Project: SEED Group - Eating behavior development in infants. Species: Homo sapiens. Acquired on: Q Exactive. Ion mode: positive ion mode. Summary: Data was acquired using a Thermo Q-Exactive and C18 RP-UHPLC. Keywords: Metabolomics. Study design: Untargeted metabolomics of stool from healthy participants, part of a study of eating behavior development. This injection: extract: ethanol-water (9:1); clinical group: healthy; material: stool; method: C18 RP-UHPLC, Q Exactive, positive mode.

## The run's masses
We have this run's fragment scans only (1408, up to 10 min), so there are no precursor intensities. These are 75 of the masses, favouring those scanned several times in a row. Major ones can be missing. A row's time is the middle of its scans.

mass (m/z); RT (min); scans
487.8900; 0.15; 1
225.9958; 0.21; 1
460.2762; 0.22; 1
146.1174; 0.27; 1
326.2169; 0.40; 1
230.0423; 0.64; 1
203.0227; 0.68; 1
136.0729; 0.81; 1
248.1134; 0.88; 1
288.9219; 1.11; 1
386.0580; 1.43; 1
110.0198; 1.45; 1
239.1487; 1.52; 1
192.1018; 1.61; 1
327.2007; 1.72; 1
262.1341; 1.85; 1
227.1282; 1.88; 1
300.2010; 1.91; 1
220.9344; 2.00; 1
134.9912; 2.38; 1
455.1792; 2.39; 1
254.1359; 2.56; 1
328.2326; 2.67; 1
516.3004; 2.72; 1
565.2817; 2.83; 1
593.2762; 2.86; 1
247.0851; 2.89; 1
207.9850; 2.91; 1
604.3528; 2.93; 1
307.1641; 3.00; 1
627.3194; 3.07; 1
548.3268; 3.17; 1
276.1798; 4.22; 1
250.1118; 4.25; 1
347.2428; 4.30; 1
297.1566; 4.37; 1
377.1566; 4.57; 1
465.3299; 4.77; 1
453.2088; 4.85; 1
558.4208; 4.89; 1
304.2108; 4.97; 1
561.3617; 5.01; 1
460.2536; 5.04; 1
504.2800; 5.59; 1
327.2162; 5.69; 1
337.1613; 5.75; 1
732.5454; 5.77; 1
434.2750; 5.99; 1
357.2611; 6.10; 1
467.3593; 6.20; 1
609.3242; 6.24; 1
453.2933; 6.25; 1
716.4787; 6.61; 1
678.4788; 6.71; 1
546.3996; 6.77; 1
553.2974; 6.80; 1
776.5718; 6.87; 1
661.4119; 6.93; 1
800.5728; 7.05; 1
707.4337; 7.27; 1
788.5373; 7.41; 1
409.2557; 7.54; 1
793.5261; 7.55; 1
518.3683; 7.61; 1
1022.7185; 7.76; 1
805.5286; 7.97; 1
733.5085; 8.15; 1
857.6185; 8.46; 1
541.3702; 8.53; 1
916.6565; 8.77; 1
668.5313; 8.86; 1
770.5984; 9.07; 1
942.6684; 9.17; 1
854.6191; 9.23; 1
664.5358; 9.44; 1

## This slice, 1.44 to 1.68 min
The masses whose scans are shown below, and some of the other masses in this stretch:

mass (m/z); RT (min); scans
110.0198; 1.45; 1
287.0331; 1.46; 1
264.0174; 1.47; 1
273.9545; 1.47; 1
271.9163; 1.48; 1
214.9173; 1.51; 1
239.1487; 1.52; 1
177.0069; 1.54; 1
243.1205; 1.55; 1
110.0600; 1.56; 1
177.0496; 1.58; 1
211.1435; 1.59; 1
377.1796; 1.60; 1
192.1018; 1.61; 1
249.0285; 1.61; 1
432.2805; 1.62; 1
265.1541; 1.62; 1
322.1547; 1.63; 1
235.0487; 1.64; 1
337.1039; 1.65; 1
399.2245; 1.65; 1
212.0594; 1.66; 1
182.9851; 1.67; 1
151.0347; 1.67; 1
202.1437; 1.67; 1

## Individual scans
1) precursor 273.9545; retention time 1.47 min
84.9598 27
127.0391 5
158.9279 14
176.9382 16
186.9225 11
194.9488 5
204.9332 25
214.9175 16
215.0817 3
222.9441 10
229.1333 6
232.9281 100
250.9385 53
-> Reads as inorganic or metal-containing ion.

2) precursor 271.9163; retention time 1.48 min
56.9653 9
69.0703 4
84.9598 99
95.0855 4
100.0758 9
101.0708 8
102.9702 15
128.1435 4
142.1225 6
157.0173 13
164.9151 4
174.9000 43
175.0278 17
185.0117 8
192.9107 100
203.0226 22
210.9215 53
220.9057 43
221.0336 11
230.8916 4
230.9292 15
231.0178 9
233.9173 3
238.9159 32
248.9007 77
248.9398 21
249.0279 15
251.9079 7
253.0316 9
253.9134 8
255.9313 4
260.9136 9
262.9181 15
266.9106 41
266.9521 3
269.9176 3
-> Reads as inorganic or metal-containing ion.

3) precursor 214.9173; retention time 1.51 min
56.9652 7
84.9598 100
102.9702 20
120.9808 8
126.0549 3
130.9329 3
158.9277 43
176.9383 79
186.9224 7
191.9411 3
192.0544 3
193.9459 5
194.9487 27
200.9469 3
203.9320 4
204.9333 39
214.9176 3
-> Reads as inorganic or metal-containing ion.

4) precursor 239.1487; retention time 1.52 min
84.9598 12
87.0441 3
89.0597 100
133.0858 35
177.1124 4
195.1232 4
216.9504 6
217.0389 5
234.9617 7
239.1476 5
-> [M+H]+ of C10H22O6, probably pentaethylene glycol, OCCOCCOCCOCCOCCO. Likely class: Organooxygen compounds.
Possible structures for C10H22O6 [M+H]+ (probability): pentaethylene glycol, OCCOCCOCCOCCOCCO, p=0.86; none of these, p=0.14

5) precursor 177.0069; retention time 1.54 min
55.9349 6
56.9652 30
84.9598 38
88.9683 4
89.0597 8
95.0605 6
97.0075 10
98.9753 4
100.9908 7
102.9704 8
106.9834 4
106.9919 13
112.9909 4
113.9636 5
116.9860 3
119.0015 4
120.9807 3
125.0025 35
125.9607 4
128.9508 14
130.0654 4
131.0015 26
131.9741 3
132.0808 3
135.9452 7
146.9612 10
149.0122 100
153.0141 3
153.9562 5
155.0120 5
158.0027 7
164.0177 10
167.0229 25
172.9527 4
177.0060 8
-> Likely calcium adduct ion: CaC4H9O5+.

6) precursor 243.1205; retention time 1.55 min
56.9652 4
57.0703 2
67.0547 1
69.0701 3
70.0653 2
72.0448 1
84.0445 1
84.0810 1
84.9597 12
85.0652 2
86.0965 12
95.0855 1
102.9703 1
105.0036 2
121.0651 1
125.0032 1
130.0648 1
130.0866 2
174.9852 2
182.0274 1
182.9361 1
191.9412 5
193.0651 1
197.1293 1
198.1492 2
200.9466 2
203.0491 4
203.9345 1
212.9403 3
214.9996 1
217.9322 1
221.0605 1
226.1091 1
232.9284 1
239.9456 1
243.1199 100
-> Small ions: 86.0965 C5H12N+, 85.0652 C5H9O+, 70.0653 C4H8N+, 69.0701 C5H9+, 57.0703 C4H9+. No confident formula. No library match.

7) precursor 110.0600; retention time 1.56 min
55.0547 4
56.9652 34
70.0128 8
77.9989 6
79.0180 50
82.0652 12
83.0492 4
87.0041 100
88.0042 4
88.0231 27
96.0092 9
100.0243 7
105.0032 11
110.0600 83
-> Neutral losses: CO to 82.0652, CH5N to 79.0180. The ion is C6H8NO+. May be an in-source fragment. Some main peaks are unassigned, so the spectrum may be mixed.

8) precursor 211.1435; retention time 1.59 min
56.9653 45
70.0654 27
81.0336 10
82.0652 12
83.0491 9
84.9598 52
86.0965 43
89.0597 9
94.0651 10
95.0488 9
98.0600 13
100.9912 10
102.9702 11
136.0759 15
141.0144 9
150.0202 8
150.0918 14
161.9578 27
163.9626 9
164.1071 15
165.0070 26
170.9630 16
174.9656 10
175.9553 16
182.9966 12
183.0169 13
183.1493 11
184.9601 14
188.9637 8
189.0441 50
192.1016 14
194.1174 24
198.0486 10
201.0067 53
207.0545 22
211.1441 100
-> Neutral losses: NH3 to 194.1174, CO to 183.1493. Assigned product ions: 194.1174 C11H16NO2+, 86.0965 C5H12N+, 70.0654 C4H8N+. Ion C11H19N2O2+, likely [M+NH4]+ of C11H15NO2; structure open. Some main peaks are unassigned, so the spectrum may be mixed.

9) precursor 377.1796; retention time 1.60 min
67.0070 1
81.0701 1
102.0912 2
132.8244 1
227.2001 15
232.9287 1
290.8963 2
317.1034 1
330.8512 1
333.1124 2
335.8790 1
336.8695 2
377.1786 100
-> Small ions: 102.0912 C5H12NO+, 81.0701 C6H9+. No confident formula. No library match.

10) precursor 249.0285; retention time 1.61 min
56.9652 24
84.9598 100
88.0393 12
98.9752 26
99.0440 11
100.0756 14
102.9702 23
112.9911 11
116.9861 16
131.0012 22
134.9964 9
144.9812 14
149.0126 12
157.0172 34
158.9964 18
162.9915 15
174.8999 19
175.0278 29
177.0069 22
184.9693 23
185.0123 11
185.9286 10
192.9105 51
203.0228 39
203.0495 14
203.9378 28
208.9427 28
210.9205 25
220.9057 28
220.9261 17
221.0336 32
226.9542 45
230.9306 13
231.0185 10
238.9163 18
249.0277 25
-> Reads as inorganic or metal-containing ion.

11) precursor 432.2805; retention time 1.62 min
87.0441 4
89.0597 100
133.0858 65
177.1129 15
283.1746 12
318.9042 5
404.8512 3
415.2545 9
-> Assigned ions: 283.1746 C12H27O7+, 177.1129 C8H17O4+, 89.0597 C4H9O2+. [M+NH4]+ of C18H38O10, probably Nonaethylene glycol, OCCOCCOCCOCCOCCOCCOCCOCCOCCO. Likely class: Organooxygen compounds.
Possible structures for C18H38O10 [M+NH4]+ (probability): Nonaethylene glycol, OCCOCCOCCOCCOCCOCCOCCOCCOCCO, p=0.87; none of these, p=0.13

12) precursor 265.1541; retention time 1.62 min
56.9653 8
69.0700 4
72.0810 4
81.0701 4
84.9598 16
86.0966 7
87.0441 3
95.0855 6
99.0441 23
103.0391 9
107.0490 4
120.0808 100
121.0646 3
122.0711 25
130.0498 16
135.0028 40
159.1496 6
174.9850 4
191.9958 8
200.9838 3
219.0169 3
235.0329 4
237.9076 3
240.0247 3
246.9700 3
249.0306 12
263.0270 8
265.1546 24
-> Assigned product ions: 130.0498 C5H8NO3+, 120.0808 C8H10N+, 103.0391 C4H7O3+, 99.0441 C5H7O2+. Best ion formula, uncertain: C14H21N2O3+. Likely class: Carboxylic acids and derivatives.
Possible structures for C14H20N2O3 [M+H]+ (probability): Phenylalanylvaline, CC(C)C(NC(=O)C(N)Cc1ccccc1)C(=O)O, p=0.10; none of these, p=0.90

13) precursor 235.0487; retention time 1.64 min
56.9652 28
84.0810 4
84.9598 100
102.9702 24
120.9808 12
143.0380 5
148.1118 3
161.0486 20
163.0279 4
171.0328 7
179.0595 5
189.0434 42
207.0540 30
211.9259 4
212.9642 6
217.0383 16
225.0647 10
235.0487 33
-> Likely calcium adduct ion: CaC7H15O6+.

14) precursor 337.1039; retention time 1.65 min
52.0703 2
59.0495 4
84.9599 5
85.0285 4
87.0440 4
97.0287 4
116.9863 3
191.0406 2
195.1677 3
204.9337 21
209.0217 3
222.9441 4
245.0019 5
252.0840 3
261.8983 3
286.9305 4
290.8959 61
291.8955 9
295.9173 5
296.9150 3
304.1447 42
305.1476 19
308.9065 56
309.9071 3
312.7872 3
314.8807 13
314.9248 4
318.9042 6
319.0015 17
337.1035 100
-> The ion is C18H18NaO5+. Another ion of the same compound would help confirm this. Some main peaks are unassigned, so the spectrum may be mixed.

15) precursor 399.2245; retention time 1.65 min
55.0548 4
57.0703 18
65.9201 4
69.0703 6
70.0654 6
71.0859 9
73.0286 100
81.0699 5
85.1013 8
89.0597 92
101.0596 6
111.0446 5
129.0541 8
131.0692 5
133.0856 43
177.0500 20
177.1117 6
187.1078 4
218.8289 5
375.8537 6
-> Small ions: 89.0597 C4H9O2+, 85.1013 C6H13+, 73.0286 C3H5O2+, 71.0859 C5H11+, 57.0703 C4H9+. No confident formula. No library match.

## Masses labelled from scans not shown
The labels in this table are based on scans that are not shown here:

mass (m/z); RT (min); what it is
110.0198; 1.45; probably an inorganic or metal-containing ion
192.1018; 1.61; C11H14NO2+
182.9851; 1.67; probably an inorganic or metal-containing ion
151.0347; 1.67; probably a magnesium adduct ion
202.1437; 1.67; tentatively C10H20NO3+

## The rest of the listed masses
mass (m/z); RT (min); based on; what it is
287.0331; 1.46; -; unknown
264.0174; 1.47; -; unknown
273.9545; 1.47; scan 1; probably an inorganic or metal-containing ion
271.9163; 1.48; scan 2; probably an inorganic or metal-containing ion
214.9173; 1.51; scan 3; probably an inorganic or metal-containing ion
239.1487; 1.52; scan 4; likely pentaethylene glycol, C10H22O6 [M+H]+, usually a lab contaminant
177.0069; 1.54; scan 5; probably a calcium adduct ion
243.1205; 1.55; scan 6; unknown
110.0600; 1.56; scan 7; probably C6H8NO+ (the spectrum may be mixed)
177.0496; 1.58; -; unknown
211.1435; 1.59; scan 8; probably C11H15NO2 [M+NH4]+ (the spectrum may be mixed)
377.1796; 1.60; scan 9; unknown
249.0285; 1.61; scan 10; probably an inorganic or metal-containing ion
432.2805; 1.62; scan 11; likely Nonaethylene glycol, C18H38O10 [M+NH4]+, usually a lab contaminant
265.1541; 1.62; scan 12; tentatively C14H21N2O3+
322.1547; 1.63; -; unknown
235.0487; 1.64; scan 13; probably a calcium adduct ion
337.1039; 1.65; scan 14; probably C18H18NaO5+ (the spectrum may be mixed)
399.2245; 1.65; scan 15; unknown
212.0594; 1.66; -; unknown